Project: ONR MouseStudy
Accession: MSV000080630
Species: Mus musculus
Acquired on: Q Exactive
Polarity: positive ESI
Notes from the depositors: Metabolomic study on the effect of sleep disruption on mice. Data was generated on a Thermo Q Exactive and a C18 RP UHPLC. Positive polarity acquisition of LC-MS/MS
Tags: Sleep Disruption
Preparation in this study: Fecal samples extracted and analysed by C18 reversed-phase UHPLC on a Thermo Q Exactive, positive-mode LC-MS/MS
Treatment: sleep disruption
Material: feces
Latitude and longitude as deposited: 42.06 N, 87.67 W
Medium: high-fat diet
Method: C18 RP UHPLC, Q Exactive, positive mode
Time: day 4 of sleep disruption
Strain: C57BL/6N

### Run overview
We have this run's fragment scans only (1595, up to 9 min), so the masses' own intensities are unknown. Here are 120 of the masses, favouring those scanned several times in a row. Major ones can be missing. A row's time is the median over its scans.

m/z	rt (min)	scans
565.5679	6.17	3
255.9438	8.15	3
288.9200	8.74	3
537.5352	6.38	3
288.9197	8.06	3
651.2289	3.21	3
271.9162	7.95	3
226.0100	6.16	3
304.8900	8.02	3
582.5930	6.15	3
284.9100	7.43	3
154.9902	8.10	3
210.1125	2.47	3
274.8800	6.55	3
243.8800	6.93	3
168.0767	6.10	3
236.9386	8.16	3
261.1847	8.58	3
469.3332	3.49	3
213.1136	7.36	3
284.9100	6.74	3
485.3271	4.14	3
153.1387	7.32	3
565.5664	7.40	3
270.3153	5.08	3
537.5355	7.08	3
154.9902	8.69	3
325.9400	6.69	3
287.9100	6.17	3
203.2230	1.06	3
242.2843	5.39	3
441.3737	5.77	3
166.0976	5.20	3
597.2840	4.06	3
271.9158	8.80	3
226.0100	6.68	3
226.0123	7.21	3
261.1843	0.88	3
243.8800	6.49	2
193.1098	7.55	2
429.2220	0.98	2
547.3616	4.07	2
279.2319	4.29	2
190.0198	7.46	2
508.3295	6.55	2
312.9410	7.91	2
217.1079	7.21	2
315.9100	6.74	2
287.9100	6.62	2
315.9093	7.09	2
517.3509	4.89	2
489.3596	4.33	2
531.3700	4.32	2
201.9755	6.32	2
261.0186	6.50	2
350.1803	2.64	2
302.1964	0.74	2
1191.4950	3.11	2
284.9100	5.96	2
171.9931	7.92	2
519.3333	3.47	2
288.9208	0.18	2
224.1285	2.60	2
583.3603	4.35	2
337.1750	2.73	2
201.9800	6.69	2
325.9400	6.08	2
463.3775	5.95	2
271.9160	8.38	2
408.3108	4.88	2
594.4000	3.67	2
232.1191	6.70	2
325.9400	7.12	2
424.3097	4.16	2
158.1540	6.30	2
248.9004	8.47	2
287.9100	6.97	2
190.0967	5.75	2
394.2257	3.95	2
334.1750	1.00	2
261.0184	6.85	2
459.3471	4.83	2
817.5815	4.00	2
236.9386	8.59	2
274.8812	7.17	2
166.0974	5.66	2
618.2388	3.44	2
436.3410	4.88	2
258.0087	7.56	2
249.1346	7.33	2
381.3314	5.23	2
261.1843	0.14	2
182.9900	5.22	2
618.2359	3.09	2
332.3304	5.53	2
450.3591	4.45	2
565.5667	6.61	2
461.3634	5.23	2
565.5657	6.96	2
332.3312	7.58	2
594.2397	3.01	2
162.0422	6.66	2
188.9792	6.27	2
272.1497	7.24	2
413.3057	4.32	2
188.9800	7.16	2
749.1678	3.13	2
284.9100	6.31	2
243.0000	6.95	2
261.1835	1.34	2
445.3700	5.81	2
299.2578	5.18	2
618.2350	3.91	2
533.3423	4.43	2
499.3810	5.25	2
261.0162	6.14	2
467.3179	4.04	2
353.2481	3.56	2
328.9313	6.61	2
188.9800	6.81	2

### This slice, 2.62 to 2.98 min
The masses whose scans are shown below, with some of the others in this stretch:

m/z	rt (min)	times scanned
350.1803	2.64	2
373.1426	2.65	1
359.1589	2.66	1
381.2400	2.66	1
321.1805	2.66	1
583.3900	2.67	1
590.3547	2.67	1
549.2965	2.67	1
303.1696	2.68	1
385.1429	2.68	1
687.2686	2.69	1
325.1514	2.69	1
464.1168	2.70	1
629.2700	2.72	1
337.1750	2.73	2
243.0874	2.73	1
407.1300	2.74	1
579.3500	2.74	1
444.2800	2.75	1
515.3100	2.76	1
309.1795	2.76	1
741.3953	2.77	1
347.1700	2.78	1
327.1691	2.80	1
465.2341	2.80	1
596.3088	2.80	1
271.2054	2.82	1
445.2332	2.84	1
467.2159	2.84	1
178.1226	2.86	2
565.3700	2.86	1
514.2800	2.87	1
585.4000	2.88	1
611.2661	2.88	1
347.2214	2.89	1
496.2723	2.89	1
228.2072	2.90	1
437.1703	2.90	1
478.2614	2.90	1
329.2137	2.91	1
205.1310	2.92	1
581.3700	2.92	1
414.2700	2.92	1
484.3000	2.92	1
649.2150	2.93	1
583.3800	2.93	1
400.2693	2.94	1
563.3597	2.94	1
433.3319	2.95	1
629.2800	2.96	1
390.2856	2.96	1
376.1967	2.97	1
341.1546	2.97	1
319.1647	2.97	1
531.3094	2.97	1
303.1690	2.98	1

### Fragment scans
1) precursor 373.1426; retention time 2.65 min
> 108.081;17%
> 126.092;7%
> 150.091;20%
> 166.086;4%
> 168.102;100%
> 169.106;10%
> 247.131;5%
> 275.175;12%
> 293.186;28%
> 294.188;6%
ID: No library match. Tentative formulas, best first: C16H25N2O6S+, score 0.14. Losses from the precursor: SO3 to 293.186. Low-mass fragments fit 108.081 C7H10N+.

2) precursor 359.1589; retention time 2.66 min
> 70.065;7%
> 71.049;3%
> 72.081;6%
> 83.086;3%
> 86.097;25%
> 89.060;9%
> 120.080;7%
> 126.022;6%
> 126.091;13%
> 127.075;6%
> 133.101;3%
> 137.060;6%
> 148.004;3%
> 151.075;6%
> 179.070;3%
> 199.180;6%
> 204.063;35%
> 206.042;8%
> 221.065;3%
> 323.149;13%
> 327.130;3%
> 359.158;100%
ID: Ion formula probably C17H24N2NaO5+. This scan alone may not settle the call. Confidence 0.79.
Peaks: 70.065 C4H8N+; 71.049 C4H7O+; 72.081 C4H10N+; 83.086 C6H11+; 86.097 C5H12N+; 120.080 C8H10N+; 126.091 C7H12NO+; 127.075 C7H11O2+; 133.101 C10H13+; 137.060 C8H9O2+; 151.075 C9H11O2+; 179.070 C10H11O3+; 204.063 C9H11NNaO3+; 206.042 C8H9NNaO4+; 327.130 C16H20N2NaO4+ (CH4O lost); 359.158 C17H24N2NaO5+ precursor

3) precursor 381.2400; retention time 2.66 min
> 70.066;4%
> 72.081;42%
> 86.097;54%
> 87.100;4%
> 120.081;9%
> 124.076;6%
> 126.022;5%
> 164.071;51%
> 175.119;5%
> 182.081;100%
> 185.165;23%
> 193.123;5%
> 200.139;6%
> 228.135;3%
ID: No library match. Tentative formulas, best first: C20H33N2O5+, score 0.08. Low-mass fragments fit 120.081 C8H10N+, 86.097 C5H12N+, 72.081 C4H10N+. Often a marker: 86.097 (leucine or isoleucine immonium); isomers are possible.

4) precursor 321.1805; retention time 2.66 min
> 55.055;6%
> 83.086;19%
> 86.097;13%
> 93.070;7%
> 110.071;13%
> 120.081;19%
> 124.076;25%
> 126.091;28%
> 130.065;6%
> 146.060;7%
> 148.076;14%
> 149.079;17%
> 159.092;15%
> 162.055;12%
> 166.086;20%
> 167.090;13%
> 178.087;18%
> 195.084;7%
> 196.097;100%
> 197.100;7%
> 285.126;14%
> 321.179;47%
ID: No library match. Tentative formulas, best first: C17H25N2O4+, score 0.79. If right, neutral C17H24N2O4, [M+H]+. Assuming C17H25N2O4+: assigned product ions: 196.097 C10H14NO3+, 178.087 C10H12NO2+, 166.086 C9H12NO2+, 162.055 C9H8NO2+, 159.092 C10H11N2+, 148.076 C9H10NO+, 146.060 C9H8NO+, 130.065 C9H8N+, 126.091 C7H12NO+, 124.076 C7H10NO+, 120.081 C8H10N+, 93.070 C7H9+, 86.097 C5H12N+, 83.086 C6H11+, 55.055 C4H7+.

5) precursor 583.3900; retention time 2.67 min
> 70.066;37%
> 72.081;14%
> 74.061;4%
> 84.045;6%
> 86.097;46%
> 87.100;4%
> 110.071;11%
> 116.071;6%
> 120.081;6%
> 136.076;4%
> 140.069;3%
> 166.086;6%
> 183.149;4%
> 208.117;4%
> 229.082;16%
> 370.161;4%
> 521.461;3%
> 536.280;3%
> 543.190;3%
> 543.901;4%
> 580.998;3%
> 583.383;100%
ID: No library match. Formula: undetermined. Low-mass fragments fit 120.081 C8H10N+, 116.071 C5H10NO2+, 86.097 C5H12N+, 84.045 C4H6NO+, 74.061 C3H8NO+, 72.081 C4H10N+, 70.066 C4H8N+. Often a marker: 86.097 (leucine or isoleucine immonium), 70.066 (proline immonium); isomers are possible.

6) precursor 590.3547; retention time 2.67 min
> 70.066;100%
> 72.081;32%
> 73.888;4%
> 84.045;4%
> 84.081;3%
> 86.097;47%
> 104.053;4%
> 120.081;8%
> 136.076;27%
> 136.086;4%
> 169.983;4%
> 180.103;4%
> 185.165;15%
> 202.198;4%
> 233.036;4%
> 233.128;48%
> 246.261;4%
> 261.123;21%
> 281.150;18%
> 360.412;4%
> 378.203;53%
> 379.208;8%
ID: Ion C30H48N5O7+, likely [M+H]+ of C30H47N5O7; structure open. Confidence 0.99.
Peaks: 70.066 C4H8N+; 72.081 C4H10N+; 86.097 C5H12N+; 120.081 C8H10N+; 136.076 C8H10NO+; 180.103 C10H14NO2+; 185.165 C10H21N2O+; 233.128 C13H17N2O2+; 261.123 C14H17N2O3+; 281.150 C14H21N2O4+; 378.203 C19H28N3O5+
Possible structures for C30H47N5O7 [M+H]+ (probability): CC(C)CC(N)C(=O)NC(C(=O)N1CCCC1C(=O)NC(Cc1ccc(O)cc1)C(=O)NC(C(=O)O)C(C)C)C(C)C (in silico) (0.09); CCC(C)C(NC(=O)C(N)C(C)C)C(=O)N1CCCC1C(=O)NC(Cc1ccc(O)cc1)C(=O)NC(C(=O)O)C(C)C (in silico) (0.06); none of these (0.85)

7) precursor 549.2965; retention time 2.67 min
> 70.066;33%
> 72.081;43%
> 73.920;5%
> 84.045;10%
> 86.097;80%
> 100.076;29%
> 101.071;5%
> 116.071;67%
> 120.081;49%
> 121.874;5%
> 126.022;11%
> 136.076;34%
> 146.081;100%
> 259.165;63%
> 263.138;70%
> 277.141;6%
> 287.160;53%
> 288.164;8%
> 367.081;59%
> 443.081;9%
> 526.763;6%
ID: Ion C27H41N4O8+, likely [M+H]+ of C27H40N4O8; structure open. Confidence 0.94.
Peaks: 70.066 C4H8N+; 72.081 C4H10N+; 84.045 C4H6NO+; 86.097 C5H12N+; 100.076 C5H10NO+; 101.071 C4H9N2O+; 116.071 C5H10NO2+; 120.081 C8H10N+; 136.076 C8H10NO+; 146.081 C6H12NO3+; 259.165 C12H23N2O4+; 263.138 C14H19N2O3+; 277.141 C11H21N2O6+; 287.160 C13H23N2O5+

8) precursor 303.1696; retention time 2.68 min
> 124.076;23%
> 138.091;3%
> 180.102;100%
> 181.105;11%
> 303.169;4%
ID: Ion formula probably C17H23N2O3+. Confidence 0.53.
Peaks: 124.076 C7H10NO+; 180.102 C10H14NO2+; 303.169 C17H23N2O3+ precursor

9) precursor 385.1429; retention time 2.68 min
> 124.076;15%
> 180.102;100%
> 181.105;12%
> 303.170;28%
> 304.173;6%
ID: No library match. Tentative formulas, best first: C17H25N2O6S+, score 0.22.

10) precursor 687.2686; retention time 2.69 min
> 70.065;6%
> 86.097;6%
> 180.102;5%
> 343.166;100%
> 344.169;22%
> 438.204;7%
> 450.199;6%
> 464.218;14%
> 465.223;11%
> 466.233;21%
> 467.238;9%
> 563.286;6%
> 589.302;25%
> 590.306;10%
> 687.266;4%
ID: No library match. Formula: undetermined. Low-mass fragments fit 86.097 C5H12N+, 70.065 C4H8N+.

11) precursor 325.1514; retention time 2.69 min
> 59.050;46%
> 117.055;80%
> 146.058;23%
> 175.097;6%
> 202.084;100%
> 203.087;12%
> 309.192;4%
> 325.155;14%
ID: Ion formula probably C17H22N2NaO3+. This scan alone may not settle the call. Confidence 0.73.
Peaks: 59.050 C3H7O+; 117.055 C5H9O3+; 146.058 C7H9NNaO+; 202.084 C10H13NNaO2+; 325.155 C17H22N2NaO3+ precursor

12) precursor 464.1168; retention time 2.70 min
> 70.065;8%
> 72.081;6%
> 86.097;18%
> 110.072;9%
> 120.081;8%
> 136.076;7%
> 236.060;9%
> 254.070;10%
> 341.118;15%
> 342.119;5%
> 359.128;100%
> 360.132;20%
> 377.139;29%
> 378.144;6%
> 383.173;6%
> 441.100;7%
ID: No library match. Formula: undetermined. Low-mass fragments fit 120.081 C8H10N+, 86.097 C5H12N+, 72.081 C4H10N+, 70.065 C4H8N+. Often a marker: 86.097 (leucine or isoleucine immonium); isomers are possible.

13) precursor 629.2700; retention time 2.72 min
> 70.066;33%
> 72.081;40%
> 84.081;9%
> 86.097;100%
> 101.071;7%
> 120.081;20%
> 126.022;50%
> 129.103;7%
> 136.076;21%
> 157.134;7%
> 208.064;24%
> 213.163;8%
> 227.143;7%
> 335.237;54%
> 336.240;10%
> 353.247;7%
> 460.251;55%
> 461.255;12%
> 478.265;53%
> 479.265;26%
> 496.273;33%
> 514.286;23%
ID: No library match. Formula: undetermined. Low-mass fragments fit 120.081 C8H10N+, 101.071 C4H9N2O+, 86.097 C5H12N+, 84.081 C5H10N+, 72.081 C4H10N+, 70.066 C4H8N+. Often a marker: 120.081 (phenylalanine immonium), 86.097 (leucine or isoleucine immonium), 70.066 (proline immonium); isomers are possible.

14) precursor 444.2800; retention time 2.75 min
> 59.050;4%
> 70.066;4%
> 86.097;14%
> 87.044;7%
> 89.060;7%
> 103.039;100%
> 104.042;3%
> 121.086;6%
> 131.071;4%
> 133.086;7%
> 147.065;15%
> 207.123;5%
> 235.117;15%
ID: Ion C19H42NO10+, likely [M+NH4]+ of C19H38O10; structure open. Confidence 0.93.
Peaks: 59.050 C3H7O+; 87.044 C4H7O2+; 89.060 C4H9O2+; 103.039 C4H7O3+; 121.086 C5H13O3+; 131.071 C6H11O3+; 133.086 C6H13O3+; 147.065 C6H11O4+; 207.123 C9H19O5+; 235.117 C10H19O6+
Possible structures for C19H38O10 [M+NH4]+ (probability): CC(C)(C)OC(=O)COCCOCCOCCOCCOCCOCCOCO (in silico) (0.04); CC(C)OCCOCCOCCOCCOCCOCCOCCOCC(=O)O (0.04); CCOC(=O)COCCOCCOCCOCCOCCOCCOCCOC (0.03); none of these (0.89)

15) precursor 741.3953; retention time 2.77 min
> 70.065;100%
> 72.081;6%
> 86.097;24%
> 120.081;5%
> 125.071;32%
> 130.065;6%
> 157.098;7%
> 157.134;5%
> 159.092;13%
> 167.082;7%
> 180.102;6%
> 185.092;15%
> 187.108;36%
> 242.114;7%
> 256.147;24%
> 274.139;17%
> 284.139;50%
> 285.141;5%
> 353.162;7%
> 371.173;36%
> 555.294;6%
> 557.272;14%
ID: Ion C36H53N8O9+, likely [M+H]+ of C36H52N8O9; structure open. Confidence 0.98. Likely class: Polypeptides.
Peaks: 70.065 C4H8N+; 72.081 C4H10N+; 86.097 C5H12N+; 120.081 C8H10N+; 125.071 C6H9N2O+; 130.065 C9H8N+; 157.098 C7H13N2O2+; 157.134 C8H17N2O+; 159.092 C10H11N2+; 167.082 C8H11N2O2+; 180.102 C10H14NO2+; 185.092 C8H13N2O3+; 187.108 C8H15N2O3+; 284.139 C16H18N3O2+

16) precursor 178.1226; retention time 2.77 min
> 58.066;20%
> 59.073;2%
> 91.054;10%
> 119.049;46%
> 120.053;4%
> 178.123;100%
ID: Composition C11H16NO+; not identified further. Confidence 1.00.
Peaks: 58.066 C3H8N+; 91.054 C7H7+ (C4H9NO lost); 119.049 C8H7O+ (C3H9N lost); 178.123 C11H16NO+ precursor
Possible structures for C11H16NO [M]+ (probability): (3-formylphenyl)methyl-trimethylazanium, C[N+](C)(C)Cc1cccc(C=O)c1 (0.34); (2-formylphenyl)methyl-trimethylazanium, C[N+](C)(C)Cc1ccccc1C=O (0.27); trimethyl(phenacyl)azanium, C[N+](C)(C)CC(=O)c1ccccc1 (0.16); (4-formylphenyl)methyl-trimethylazanium, C[N+](C)(C)Cc1ccc(C=O)cc1 (0.04); none of these (0.19)

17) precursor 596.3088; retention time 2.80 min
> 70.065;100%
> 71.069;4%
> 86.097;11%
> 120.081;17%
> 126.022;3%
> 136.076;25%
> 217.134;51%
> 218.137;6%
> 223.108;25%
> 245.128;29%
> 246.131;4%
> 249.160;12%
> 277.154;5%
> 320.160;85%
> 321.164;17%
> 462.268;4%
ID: Ion C31H42N5O7+, likely [M+H]+ of C31H41N5O7; structure open. Confidence 0.93.
Peaks: 70.065 C4H8N+; 86.097 C5H12N+; 120.081 C8H10N+; 136.076 C8H10NO+; 217.134 C13H17N2O+; 223.108 C11H15N2O3+; 245.128 C14H17N2O2+; 249.160 C14H21N2O2+; 277.154 C15H21N2O3+; 320.160 C16H22N3O4+
Possible structures for C31H41N5O7 [M+H]+ (probability): CCC(C)C(NC(=O)C(N)Cc1ccc(O)cc1)C(=O)N1CCCC1C(=O)NC(Cc1ccccc1)C(=O)NCC(=O)O (in silico) (0.16); CC(C)CC(NC(=O)C(N)Cc1ccc(O)cc1)C(=O)N1CCCC1C(=O)NC(Cc1ccccc1)C(=O)NCC(=O)O (in silico) (0.03); none of these (0.81)

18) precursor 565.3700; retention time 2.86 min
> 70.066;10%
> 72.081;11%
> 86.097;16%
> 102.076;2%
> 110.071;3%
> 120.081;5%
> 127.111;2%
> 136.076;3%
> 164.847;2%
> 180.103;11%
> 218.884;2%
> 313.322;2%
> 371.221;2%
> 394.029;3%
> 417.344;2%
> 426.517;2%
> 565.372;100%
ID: Ion formula probably C28H49N6O6+. This ion alone may not settle the call. Confidence 0.77.
Peaks: 70.066 C4H8N+; 72.081 C4H10N+; 86.097 C5H12N+; 110.071 C5H8N3+; 120.081 C8H10N+; 127.111 C8H15O+; 136.076 C8H10NO+; 180.103 C10H14NO2+; 313.322 C19H41N2O+; 371.221 C23H31O4+; 417.344 C21H45N4O4+; 565.372 C28H49N6O6+ precursor

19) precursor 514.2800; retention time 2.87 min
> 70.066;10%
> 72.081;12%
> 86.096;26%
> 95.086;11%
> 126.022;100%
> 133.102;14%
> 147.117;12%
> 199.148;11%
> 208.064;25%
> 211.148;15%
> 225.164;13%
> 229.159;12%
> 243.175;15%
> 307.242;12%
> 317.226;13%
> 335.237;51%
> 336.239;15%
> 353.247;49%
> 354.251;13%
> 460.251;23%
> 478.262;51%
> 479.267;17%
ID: [M+H]+ of C26H43NO7S; best candidate, uncertain: 7-oxo-taurodeoxycholate, CC(CCC(=O)NCCS(=O)(=O)O)C1CCC2C3C(=O)CC4CC(O)CCC4(C)C3CC(O)C12C. Confidence 0.65.
Peaks: 70.066 C4H8N+; 72.081 C4H10N+; 86.096 C5H12N+; 95.086 C7H11+; 126.022 C2H8NO3S+; 133.102 C10H13+; 147.117 C11H15+; 199.148 C15H19+; 208.064 C7H14NO4S+; 211.148 C16H19+; 225.164 C17H21+; 229.159 C16H21O+; 243.175 C17H23O+; 307.242 C23H31+; 317.226 C24H29+; 335.237 C24H31O+; 353.247 C24H33O2+; 460.251 C26H38NO4S+ (3 H2O lost); 478.262 C26H40NO5S+ (2 H2O lost)
Possible structures for C26H43NO7S [M+H]+ (probability): 7-oxo-taurodeoxycholate, CC(CCC(=O)NCCS(=O)(=O)O)C1CCC2C3C(=O)CC4CC(O)CCC4(C)C3CC(O)C12C (0.65); none of these (0.35)

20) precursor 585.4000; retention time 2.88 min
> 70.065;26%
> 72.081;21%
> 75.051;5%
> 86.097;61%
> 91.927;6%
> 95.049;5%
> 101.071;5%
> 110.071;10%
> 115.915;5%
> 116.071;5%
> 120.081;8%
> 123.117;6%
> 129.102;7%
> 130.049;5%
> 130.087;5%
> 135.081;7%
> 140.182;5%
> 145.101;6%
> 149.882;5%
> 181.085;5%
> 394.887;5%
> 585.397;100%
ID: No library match. Formula: undetermined. Low-mass fragments fit 145.101 C11H13+, 123.117 C9H15+, 120.081 C8H10N+, 116.071 C5H10NO2+, 101.071 C4H9N2O+, 86.097 C5H12N+, 72.081 C4H10N+, 70.065 C4H8N+. Often a marker: 86.097 (leucine or isoleucine immonium), 70.065 (proline immonium); isomers are possible.

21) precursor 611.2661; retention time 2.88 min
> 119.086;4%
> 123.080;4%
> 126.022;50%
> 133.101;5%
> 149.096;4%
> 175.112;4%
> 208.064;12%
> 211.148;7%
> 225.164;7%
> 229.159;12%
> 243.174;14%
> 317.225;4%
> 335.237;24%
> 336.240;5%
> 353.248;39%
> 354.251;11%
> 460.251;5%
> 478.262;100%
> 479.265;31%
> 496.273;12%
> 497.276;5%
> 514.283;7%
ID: Ion C26H47N2O10S2+, likely [M+NH4]+ of C26H43NO10S2; structure open. Confidence 0.96. Likely class: Steroids and steroid derivatives.
Peaks: 119.086 C9H11+; 123.080 C8H11O+; 126.022 C2H8NO3S+; 133.101 C10H13+; 208.064 C7H14NO4S+; 211.148 C16H19+; 225.164 C17H21+; 229.159 C16H21O+; 243.174 C17H23O+; 460.251 C22H38NO9+; 496.273 C23H46NO6S2+; 514.283 C26H44NO7S+ (H3NO3S lost)
Possible structures for C26H43NO10S2 [M+NH4]+ (probability): Taurocholenate sulfate, CC(C=CC(=O)NCCS(=O)(=O)O)C1CCC2C3C(O)CC4CC(OS(=O)(=O)O)CCC4(C)C3CC(O)C12C (0.10); CC(CCC(=O)NCCS(=O)(=O)O)C1CCC2C3C(OS(=O)(=O)O)CC4CC(=O)CCC4(C)C3CC(O)C12C (in silico) (0.07); CC(CCC(=O)NCCS(=O)(=O)O)C1CCC2C3C(O)CC4CC(=O)CCC4(C)C3CC(OS(=O)(=O)O)C12C (in silico) (0.04); none of these (0.79)

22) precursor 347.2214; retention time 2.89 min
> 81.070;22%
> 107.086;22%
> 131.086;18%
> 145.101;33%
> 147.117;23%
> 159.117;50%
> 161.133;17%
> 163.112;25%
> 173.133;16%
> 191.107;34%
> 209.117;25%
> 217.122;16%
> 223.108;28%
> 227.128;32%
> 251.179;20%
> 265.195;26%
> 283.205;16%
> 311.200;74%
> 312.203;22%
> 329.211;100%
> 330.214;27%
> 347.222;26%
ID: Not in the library, but it fragments like Digitoxigenin (CC12CCC(O)CC1CCC1C2CCC2(C)C(C3=CC(=O)OC3)CCC12O) offset by -28.0313 = -C2H4. So [M+H]+ of C21H30O4. Treat the relationship as a lead only.
Peaks: 81.070 C6H9+; 107.086 C8H11+; 131.086 C10H11+; 145.101 C11H13+; 147.117 C11H15+; 159.117 C12H15+; 161.133 C12H17+; 173.133 C13H17+; 217.122 C14H17O2+; 251.179 C19H23+; 265.195 C20H25+; 311.200 C21H27O2+ (2 H2O lost); 329.211 C21H29O3+ (H2O lost); 347.222 C21H31O4+ precursor

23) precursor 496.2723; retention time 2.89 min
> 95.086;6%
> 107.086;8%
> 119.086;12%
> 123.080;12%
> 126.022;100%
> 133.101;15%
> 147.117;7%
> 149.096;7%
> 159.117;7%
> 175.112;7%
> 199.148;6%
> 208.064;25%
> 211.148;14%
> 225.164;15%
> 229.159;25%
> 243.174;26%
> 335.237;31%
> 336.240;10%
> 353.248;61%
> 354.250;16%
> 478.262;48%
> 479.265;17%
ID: Appears at about the same time as scan 19, and together they fit one molecule, C26H43NO7S, as [M+H]+ there and [M+H-H2O]+ here. That would make the ion C26H42NO6S+.
Peaks: 95.086 C7H11+; 107.086 C8H11+; 119.086 C9H11+; 123.080 C8H11O+; 126.022 C2H8NO3S+; 133.101 C10H13+; 147.117 C11H15+; 149.096 C10H13O+; 159.117 C12H15+; 175.112 C12H15O+; 199.148 C15H19+; 208.064 C7H14NO4S+; 211.148 C16H19+; 225.164 C17H21+; 229.159 C16H21O+; 243.174 C17H23O+; 335.237 C24H31O+; 353.248 C24H33O2+; 478.262 C26H40NO5S+ (H2O lost)
Possible structures for C26H41NO6S [M+H]+ (probability): CC(CCC(=O)NCCS(=O)(=O)O)C1CCC2C3CCC4CC(=O)CCC4(C)C3=CC(O)C12C (in silico) (0.12); CC(CCC(=O)NCCS(=O)(=O)O)C1CCC2C3CC(O)C4=CC(=O)CCC4(C)C3CCC12C (in silico) (0.04); none of these (0.84)

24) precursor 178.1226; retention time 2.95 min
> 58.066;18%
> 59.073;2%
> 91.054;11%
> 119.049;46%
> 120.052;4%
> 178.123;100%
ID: Composition C11H16NO+; not identified further. Confidence 1.00. Likely class: Benzene and substituted derivatives.
Peaks: 58.066 C3H8N+; 91.054 C7H7+ (C4H9NO lost); 119.049 C8H7O+ (C3H9N lost); 178.123 C11H16NO+ precursor
Possible structures for C11H16NO [M]+ (probability): (3-formylphenyl)methyl-trimethylazanium, C[N+](C)(C)Cc1cccc(C=O)c1 (0.34); (2-formylphenyl)methyl-trimethylazanium, C[N+](C)(C)Cc1ccccc1C=O (0.27); trimethyl(phenacyl)azanium, C[N+](C)(C)CC(=O)c1ccccc1 (0.16); (4-formylphenyl)methyl-trimethylazanium, C[N+](C)(C)Cc1ccc(C=O)cc1 (0.04); none of these (0.19)

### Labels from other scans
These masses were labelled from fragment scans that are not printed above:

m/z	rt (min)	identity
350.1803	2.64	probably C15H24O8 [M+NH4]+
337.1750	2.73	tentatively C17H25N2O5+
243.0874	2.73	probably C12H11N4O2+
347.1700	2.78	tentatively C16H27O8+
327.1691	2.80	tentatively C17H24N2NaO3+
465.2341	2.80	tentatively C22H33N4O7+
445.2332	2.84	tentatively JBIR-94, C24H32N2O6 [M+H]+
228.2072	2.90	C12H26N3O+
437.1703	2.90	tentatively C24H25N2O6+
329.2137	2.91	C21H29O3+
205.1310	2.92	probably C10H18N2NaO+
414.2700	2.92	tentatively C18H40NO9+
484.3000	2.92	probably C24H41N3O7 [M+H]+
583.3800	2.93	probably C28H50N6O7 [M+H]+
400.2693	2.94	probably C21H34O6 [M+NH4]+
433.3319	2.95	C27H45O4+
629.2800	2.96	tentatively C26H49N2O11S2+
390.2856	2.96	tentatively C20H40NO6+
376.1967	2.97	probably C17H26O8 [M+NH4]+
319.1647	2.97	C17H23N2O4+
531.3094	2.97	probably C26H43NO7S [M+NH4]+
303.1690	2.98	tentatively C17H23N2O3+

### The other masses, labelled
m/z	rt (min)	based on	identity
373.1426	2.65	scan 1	unknown
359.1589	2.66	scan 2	tentatively C17H24N2NaO5+
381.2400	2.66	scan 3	unknown
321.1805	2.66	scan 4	unknown
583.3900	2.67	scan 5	unknown
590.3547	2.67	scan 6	probably C30H47N5O7 [M+H]+
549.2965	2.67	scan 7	probably C27H40N4O8 [M+H]+
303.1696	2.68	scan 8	tentatively C17H23N2O3+
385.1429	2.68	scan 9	unknown
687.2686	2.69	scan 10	unknown
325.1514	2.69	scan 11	tentatively C17H22N2NaO3+
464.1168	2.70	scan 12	unknown
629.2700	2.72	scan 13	unknown
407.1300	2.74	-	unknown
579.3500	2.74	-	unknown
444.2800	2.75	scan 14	probably C19H38O10 [M+NH4]+
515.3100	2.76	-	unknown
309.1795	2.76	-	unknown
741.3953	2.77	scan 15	probably C36H52N8O9 [M+H]+
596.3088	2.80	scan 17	probably C31H41N5O7 [M+H]+
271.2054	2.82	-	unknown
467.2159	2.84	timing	probably [M+Na]+ of the molecule that gives 445.2332 (tentatively JBIR-94)
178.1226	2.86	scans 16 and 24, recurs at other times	C11H16NO+ (perhaps background, or a peak's tail)
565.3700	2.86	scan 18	tentatively C28H49N6O6+
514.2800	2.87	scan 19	tentatively 7-oxo-taurodeoxycholate, C26H43NO7S [M+H]+
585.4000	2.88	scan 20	unknown
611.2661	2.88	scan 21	probably C26H43NO10S2 [M+NH4]+
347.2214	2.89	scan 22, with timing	probably [M+H-2H2O]+ of the molecule that gives 400.2693 (C21H34O6)
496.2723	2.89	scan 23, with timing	probably [M+H-H2O]+ of the molecule that gives 514.2800 (tentatively 7-oxo-taurodeoxycholate)
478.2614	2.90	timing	probably [M+H-2H2O]+ of the molecule that gives 514.2800 (tentatively 7-oxo-taurodeoxycholate)
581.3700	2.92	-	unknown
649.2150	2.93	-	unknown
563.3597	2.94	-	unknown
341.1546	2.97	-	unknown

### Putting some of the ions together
- At 2.84 min, 2 masses probably come from one molecule, tentatively JBIR-94 (C24H32N2O6): 445.2332 [M+H]+ and 467.2159 [M+Na]+.
- At 2.87 min, 3 masses probably come from one molecule, tentatively 7-oxo-taurodeoxycholate (C26H43NO7S): 514.2800 [M+H]+, 496.2723 [M+H-H2O]+ and 478.2614 [M+H-2H2O]+.
- At 2.94 min, 2 masses probably come from one molecule, C21H34O6: 400.2693 [M+NH4]+ and 347.2214 [M+H-2H2O]+.